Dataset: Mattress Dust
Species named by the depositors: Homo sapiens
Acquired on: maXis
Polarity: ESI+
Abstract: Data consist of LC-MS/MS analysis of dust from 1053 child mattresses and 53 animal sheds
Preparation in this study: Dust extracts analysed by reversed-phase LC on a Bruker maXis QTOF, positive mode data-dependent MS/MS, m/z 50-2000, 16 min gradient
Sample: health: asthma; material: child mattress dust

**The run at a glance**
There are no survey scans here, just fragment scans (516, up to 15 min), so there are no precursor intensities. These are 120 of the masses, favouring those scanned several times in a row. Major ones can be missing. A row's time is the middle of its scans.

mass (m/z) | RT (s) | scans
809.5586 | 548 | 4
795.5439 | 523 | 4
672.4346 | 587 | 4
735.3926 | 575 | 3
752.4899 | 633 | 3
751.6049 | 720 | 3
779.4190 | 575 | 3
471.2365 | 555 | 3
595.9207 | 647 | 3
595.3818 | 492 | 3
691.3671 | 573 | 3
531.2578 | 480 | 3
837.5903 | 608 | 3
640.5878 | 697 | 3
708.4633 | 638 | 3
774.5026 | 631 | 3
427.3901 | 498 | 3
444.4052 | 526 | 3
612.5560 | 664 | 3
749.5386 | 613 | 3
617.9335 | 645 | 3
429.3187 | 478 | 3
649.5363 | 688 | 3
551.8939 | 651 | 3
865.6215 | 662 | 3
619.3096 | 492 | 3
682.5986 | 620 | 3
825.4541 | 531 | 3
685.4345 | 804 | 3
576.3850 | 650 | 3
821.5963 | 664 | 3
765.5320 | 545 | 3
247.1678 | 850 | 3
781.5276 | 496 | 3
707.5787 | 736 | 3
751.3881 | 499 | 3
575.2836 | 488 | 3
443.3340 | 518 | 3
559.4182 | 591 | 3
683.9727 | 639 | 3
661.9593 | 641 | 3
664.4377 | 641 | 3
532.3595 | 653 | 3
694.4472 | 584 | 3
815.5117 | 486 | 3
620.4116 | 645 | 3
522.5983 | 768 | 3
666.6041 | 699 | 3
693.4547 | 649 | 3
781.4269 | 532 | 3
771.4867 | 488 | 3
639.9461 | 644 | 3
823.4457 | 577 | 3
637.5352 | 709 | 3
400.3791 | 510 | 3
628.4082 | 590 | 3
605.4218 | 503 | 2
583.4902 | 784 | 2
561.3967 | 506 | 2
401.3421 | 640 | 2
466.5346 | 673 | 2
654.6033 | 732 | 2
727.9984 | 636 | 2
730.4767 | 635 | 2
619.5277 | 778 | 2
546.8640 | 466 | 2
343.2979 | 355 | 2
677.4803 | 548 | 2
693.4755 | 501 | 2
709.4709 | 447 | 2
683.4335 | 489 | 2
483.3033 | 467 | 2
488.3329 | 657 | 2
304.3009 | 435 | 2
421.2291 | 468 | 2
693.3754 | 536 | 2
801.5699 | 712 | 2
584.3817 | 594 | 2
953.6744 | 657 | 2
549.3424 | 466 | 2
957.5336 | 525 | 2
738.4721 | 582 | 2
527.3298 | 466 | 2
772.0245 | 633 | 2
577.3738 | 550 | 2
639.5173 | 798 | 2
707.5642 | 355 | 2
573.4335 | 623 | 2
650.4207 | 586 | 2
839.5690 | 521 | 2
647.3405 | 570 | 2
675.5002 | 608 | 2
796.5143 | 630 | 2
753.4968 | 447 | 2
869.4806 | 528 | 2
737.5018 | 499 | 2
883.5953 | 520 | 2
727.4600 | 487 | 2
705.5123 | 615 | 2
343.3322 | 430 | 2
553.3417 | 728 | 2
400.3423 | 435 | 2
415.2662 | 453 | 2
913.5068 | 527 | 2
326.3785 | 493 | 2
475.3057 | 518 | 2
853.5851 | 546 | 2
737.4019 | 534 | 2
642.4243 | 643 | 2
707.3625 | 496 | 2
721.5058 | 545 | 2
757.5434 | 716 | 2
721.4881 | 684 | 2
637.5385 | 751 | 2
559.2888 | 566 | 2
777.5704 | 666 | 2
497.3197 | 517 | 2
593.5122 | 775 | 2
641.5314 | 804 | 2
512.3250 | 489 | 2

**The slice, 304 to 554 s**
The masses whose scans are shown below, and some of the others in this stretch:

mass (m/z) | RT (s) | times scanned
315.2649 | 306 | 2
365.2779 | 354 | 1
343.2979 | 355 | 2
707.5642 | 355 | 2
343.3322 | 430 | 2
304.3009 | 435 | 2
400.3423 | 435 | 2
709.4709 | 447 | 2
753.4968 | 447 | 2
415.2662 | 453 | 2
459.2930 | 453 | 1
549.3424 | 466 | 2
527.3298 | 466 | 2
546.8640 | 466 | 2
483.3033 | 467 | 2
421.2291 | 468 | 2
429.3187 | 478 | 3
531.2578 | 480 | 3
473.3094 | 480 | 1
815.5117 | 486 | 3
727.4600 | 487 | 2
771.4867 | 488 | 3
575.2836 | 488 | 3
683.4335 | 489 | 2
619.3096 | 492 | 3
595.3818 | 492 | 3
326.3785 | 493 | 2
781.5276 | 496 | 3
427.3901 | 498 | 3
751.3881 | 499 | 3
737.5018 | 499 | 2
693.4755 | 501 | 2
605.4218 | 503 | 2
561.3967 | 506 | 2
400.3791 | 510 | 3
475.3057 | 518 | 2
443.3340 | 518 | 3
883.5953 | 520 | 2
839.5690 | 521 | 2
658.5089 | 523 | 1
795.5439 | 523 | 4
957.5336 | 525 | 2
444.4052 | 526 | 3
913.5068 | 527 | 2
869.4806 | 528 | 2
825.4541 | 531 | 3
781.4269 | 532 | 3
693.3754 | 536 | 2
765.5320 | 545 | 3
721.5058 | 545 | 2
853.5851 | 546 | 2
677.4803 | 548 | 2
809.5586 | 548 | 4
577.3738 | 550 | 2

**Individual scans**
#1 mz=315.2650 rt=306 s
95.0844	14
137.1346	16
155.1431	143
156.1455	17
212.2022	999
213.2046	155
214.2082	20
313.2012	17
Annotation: [M+H]+ of C17H34N2O3; best candidate, uncertain: 2-[3-(decanoylamino)propyl-dimethylazaniumyl]acetate, CCCCCCCCCC(=O)NCCC[N+](C)(C)CC(=O)[O-]. Estimated probability 0.54.
Possible structures for C17H34N2O3 [M+H]+ (probability): 54% 2-[3-(decanoylamino)propyl-dimethylazaniumyl]acetate, CCCCCCCCCC(=O)NCCC[N+](C)(C)CC(=O)[O-]; 46% something else
Peak formulas, by exact mass: 212.2022 = C13H26NO+; 155.1431 = C10H19O+

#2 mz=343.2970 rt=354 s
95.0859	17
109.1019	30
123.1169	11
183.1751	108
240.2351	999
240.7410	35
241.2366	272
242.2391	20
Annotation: Ion formula C19H39N2O3+; adduct and structure open. This ion alone may not settle the call. Much of the strong signal is not assigned to this ion.

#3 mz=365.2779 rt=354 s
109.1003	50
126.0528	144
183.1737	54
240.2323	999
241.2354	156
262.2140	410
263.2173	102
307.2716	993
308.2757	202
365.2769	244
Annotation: Lauramidopropyl betaine, CCCCCCCCCCCC(=O)NCCC[N+](C)(C)CC(=O)[O-] or a close isomer (C19H38N2O3, [M+Na]+). Estimated probability 0.97.
Peak formulas, by exact mass: 365.2769 = C19H38N2NaO3+ precursor; 240.2323 = C15H30NO+; 183.1737 = C12H23O+; 126.0528 = C4H9NNaO2+

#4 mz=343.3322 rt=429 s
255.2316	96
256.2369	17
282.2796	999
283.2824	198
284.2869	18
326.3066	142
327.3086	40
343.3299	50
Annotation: C20H43N2O2+; most likely C20H42N2O2 as [M+H]+. No structure assigned. Estimated probability 0.99.
Peak formulas, by exact mass: 343.3299 = C20H43N2O2+ precursor; 326.3066 = C20H40NO2+ (loss of NH3); 282.2796 = C18H36NO+ (loss of C2H7NO); 255.2316 = C16H31O2+ (loss of C4H12N2)

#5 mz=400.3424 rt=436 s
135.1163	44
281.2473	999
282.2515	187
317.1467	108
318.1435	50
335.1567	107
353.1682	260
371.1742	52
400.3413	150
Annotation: Best ion formula, uncertain: C23H46NO4+. Estimated probability 0.84.
Possible structures for C23H46NO4 [M]+ (probability): 22% 2-[(3S)-3-acetyloxyhexadecanoyl]oxyethyl-trimethylazanium, CCCCCCCCCCCCCC(CC(=O)OCC[N+](C)(C)C)OC(C)=O; 78% something else
Peak formulas, by exact mass: 400.3413 = C23H46NO4+ precursor; 281.2473 = C18H33O2+; 135.1163 = C10H15+

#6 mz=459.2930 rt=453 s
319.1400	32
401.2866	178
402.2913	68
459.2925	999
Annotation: Ion formula C22H44NaO8+; adduct and structure open. Estimated probability 0.98.

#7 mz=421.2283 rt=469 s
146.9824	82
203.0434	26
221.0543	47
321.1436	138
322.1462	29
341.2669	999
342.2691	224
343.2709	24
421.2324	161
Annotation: Likely 2-[2-(2-dodecoxyethoxy)ethoxy]ethyl hydrogen sulfate, CCCCCCCCCCCCOCCOCCOCCOS(=O)(=O)O or a close isomer (C18H38O7S, [M+Na]+). Estimated probability 0.73.
Peak formulas, by exact mass: 341.2669 = C18H38NaO4+ (loss of SO3)

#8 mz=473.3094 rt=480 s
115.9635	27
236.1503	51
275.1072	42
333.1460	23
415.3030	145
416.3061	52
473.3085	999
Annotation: Best ion formula, uncertain: C23H46NaO8+. Estimated probability 0.76.
Peak formulas, by exact mass: 473.3085 = C23H46NaO8+ precursor; 275.1072 = C10H20NaO7+

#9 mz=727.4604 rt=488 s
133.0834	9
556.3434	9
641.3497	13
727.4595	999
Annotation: [M+Na]+ of C37H68O12; a weak lead is CCCCCCCCCc1ccc(OCCOCCOCCOCCOCCOCCOCCOCCOCCOCCOCCO)cc1 or something close to it. This ion alone may not settle the call. Estimated probability 0.51.
Peak formulas, by exact mass: 727.4595 = C37H68NaO12+ precursor; 641.3497 = C31H54NaO12+ (loss of C6H14)

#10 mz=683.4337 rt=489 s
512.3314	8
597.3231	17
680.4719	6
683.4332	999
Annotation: [M+H]+ of C37H62O11; best candidate, uncertain: Dereplicator Identification - 26-deoxylaidlomycin, CCC(=O)OC(C(C)C(=O)O)C(C)C1OC2(CCC(C)(C3CCC(C)(C4OC(C5OC(C)(O)C(C)CC5C)CC4C)O3)O2)CC(O)C1C. A better scan would help confirm this. Estimated probability 0.59.
Possible structures for C37H62O11 [M+H]+ (probability): 59% Dereplicator Identification - 26-deoxylaidlomycin, CCC(=O)OC(C(C)C(=O)O)C(C)C1OC2(CCC(C)(C3CCC(C)(C4OC(C5OC(C)(O)C(C)CC5C)CC4C)O3)O2)CC(O)C1C; 3% CCC(=O)OC(C(C)C(=O)O)C(C)C1OC2(CCC1C)CCC(C)(C1CCC(C)(C3OC(C4OC(O)(CO)C(C)CC4C)CC3C)O1)O2 (in silico); 38% something else
Peak formulas, by exact mass: 683.4332 = C37H63O11+ precursor; 597.3231 = C31H49O11+ (loss of C6H14)

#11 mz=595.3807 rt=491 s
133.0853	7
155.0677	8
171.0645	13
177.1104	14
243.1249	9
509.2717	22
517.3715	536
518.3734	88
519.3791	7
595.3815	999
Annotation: Best ion formula, uncertain: C33H55O9+. A better scan would help confirm this.

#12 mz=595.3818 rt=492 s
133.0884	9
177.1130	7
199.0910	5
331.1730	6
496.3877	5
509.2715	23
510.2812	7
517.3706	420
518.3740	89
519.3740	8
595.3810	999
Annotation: Best ion formula, uncertain: C33H55O9+. A better scan would help confirm this.

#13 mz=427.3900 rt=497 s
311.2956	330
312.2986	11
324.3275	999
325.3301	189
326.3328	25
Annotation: [M+H]+ of C25H50N2O3; a weak lead is carboxymethyl-dimethyl-[3-(octadecanoylamino)propyl]azanium, CCCCCCCCCCCCCCCCCC(=O)NCCC[N+](C)(C)CC(=O)[O-] or something close to it. Estimated probability 0.53.
Peak formulas, by exact mass: 324.3275 = C21H42NO+; 311.2956 = C20H39O2+

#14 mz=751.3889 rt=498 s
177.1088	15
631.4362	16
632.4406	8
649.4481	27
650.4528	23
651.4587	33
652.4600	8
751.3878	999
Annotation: Unassigned.

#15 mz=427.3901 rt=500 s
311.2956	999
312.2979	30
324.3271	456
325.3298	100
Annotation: [M+H]+ of C25H50N2O3; a weak lead is carboxymethyl-dimethyl-[3-(octadecanoylamino)propyl]azanium, CCCCCCCCCCCCCCCCCC(=O)NCCC[N+](C)(C)CC(=O)[O-] or something close to it. Estimated probability 0.53.
Peak formulas, by exact mass: 324.3271 = C21H42NO+; 311.2956 = C20H39O2+

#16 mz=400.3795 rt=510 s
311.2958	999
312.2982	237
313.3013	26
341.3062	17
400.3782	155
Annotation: [M]+ of C24H50NO3; a weak lead is 2-hydroxyethyl-dimethyl-(2-octadecanoyloxyethyl)azanium, CCCCCCCCCCCCCCCCCC(=O)OCC[N+](C)(C)CCO or something close to it. Estimated probability 0.59.
Peak formulas, by exact mass: 400.3782 = C24H50NO3+ precursor; 311.2958 = C20H39O2+ (loss of C4H11NO)

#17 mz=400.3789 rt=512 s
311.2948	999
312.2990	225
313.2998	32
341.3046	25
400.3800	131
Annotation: [M]+ of C24H50NO3; a weak lead is 2-hydroxyethyl-dimethyl-(2-octadecanoyloxyethyl)azanium, CCCCCCCCCCCCCCCCCC(=O)OCC[N+](C)(C)CCO or something close to it. Estimated probability 0.59.
Peak formulas, by exact mass: 400.3800 = C24H50NO3+ precursor; 311.2948 = C20H39O2+ (loss of C4H11NO)

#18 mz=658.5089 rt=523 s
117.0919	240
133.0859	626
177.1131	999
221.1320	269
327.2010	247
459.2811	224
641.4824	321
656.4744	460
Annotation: C33H72NO11+; most likely C33H68O11 as [M+NH4]+. No structure assigned. Estimated probability 0.96. Likely class: Organooxygen compounds.
Possible structures for C33H68O11 [M+NH4]+ (probability): 50% C13-Alcohol-10-ethoxylate, CCCCCCCCCCCCCOCCOCCOCCOCCOCCOCCOCCOCCOCCOCCO; 8% CC(C)CCCCCCCCCCOCCOCCOCCOCCOCCOCCOCCOCCOCCOCCO; 6% CCCCCCCCCCCC(C)OCCOCCOCCOCCOCCOCCOCCOCCOCCOCCO; 36% something else
Peak formulas, by exact mass: 641.4824 = C33H69O11+ (loss of NH3); 459.2811 = C20H43O11+; 327.2010 = C14H31O8+; 221.1320 = C17H17+; 177.1131 = C8H17O4+; 133.0859 = C6H13O3+; 117.0919 = C6H13O2+

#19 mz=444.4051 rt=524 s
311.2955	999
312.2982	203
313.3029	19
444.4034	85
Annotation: Best ion formula, uncertain: C26H54NO4+. Estimated probability 0.68.
Possible structures for C26H54NO4 [M]+ (probability): 11% CCCCCCCCCCCCCCCCCC(=O)OCC[N+](C)(C)CCOCCO (in silico); 89% something else
Peak formulas, by exact mass: 444.4034 = C26H54NO4+ precursor; 311.2955 = C20H39O2+

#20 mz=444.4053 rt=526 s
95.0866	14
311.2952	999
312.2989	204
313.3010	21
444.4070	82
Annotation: Best ion formula, uncertain: C26H54NO4+. Estimated probability 0.68.
Possible structures for C26H54NO4 [M]+ (probability): 11% CCCCCCCCCCCCCCCCCC(=O)OCC[N+](C)(C)CCOCCO (in silico); 89% something else
Peak formulas, by exact mass: 444.4070 = C26H54NO4+ precursor; 311.2952 = C20H39O2+

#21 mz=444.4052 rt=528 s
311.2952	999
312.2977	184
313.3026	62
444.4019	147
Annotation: Best ion formula, uncertain: C26H54NO4+. Estimated probability 0.68.
Possible structures for C26H54NO4 [M]+ (probability): 11% CCCCCCCCCCCCCCCCCC(=O)OCC[N+](C)(C)CCOCCO (in silico); 89% something else
Peak formulas, by exact mass: 444.4019 = C26H54NO4+ precursor; 311.2952 = C20H39O2+

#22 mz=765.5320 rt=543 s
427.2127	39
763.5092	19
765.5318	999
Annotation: Best ion formula, uncertain: C42H79NaO8P+. This ion alone may not settle the call.

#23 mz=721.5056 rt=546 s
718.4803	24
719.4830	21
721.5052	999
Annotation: Best ion formula, uncertain: C36H74NaO12+. This ion alone may not settle the call.

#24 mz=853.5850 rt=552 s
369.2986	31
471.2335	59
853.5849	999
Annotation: Ion formula C42H86NaO15+; adduct and structure open. This ion alone may not settle the call.

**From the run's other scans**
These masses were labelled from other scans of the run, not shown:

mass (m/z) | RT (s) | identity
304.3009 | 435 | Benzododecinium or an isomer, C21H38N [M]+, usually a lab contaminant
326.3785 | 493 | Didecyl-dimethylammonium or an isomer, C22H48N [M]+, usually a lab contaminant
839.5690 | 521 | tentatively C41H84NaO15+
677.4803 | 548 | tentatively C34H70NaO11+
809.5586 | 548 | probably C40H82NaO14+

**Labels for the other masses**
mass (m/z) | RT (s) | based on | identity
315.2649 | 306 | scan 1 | tentatively 2-[3-(decanoylamino)propyl-dimethylazaniumyl]acetate, C17H34N2O3 [M+H]+, usually a lab contaminant
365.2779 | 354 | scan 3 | Lauramidopropyl betaine or an isomer, C19H38N2O3 [M+Na]+, usually a lab contaminant
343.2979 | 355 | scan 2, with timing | probably [M+H]+ of the molecule that gives 365.2779 (Lauramidopropyl betaine or an isomer), usually a lab contaminant
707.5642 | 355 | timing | probably [2M+Na]+ of the molecule that gives 365.2779 (Lauramidopropyl betaine or an isomer), usually a lab contaminant
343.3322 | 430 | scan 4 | probably C20H42N2O2 [M+H]+
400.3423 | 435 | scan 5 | tentatively C23H46NO4+
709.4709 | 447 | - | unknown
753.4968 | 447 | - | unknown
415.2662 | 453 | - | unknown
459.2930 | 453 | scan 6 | C22H44NaO8+
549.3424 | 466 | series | probably an ethoxylated polymer, one of a series with steps of C2H4O
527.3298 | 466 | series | probably an ethoxylated polymer, one of a series with steps of C2H4O
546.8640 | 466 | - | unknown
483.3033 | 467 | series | probably an ethoxylated polymer, one of a series with steps of C2H4O
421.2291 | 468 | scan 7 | likely 2-[2-(2-dodecoxyethoxy)ethoxy]ethyl hydrogen sulfate or an isomer, C18H38O7S [M+Na]+, usually a lab contaminant
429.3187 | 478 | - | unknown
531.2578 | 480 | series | probably an ethoxylated polymer, one of a series with steps of C2H4O
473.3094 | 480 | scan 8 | tentatively C23H46NaO8+
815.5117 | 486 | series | probably an ethoxylated polymer, one of a series with steps of C2H4O
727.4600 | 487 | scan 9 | tentatively CCCCCCCCCc1ccc(OCCOCCOCCOCCOCCOCCOCCOCCOCCOCCOCCO)cc1 or an isomer, C37H68O12 [M+Na]+, usually a lab contaminant
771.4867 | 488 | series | probably an ethoxylated polymer, one of a series with steps of C2H4O
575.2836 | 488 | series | probably an ethoxylated polymer, one of a series with steps of C2H4O
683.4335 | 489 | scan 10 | tentatively Dereplicator Identification - 26-deoxylaidlomycin, C37H62O11 [M+H]+, though it lies in a PEG-type series
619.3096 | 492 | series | probably an ethoxylated polymer, one of a series with steps of C2H4O
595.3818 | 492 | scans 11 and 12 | tentatively C33H55O9+, in a PEG-type series, so probably a contaminant
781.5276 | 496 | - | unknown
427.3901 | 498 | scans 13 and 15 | tentatively carboxymethyl-dimethyl-[3-(octadecanoylamino)propyl]azanium or an isomer, C25H50N2O3 [M+H]+, usually a lab contaminant
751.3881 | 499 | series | probably an ethoxylated polymer, one of a series with steps of C2H4O
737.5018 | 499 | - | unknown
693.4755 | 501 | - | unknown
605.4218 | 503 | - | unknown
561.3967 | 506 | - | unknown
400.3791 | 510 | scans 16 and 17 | tentatively 2-hydroxyethyl-dimethyl-(2-octadecanoyloxyethyl)azanium or an isomer, C24H50NO3 [M]+, usually a lab contaminant
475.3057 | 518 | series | probably an ethoxylated polymer, one of a series with steps of C2H4O
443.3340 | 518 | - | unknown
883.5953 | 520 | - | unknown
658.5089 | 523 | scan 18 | probably C33H68O11 [M+NH4]+
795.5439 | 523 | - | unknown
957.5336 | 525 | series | probably an ethoxylated polymer, one of a series with steps of C2H4O
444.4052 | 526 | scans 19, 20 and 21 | tentatively C26H54NO4+
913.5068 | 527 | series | probably an ethoxylated polymer, one of a series with steps of C2H4O
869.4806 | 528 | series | probably an ethoxylated polymer, one of a series with steps of C2H4O
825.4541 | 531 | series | probably an ethoxylated polymer, one of a series with steps of C2H4O
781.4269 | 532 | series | probably an ethoxylated polymer, one of a series with steps of C2H4O
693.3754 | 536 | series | probably an ethoxylated polymer, one of a series with steps of C2H4O
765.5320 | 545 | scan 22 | tentatively C42H79NaO8P+
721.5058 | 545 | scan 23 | tentatively C36H74NaO12+
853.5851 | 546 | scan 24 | probably C42H86NaO15+
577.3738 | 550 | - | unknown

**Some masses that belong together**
- At 354 s, 3 masses probably come from one molecule, Lauramidopropyl betaine or an isomer (C19H38N2O3), usually a lab contaminant: 365.2779 [M+Na]+, 343.2979 [M+H]+ and 707.5642 [2M+Na]+.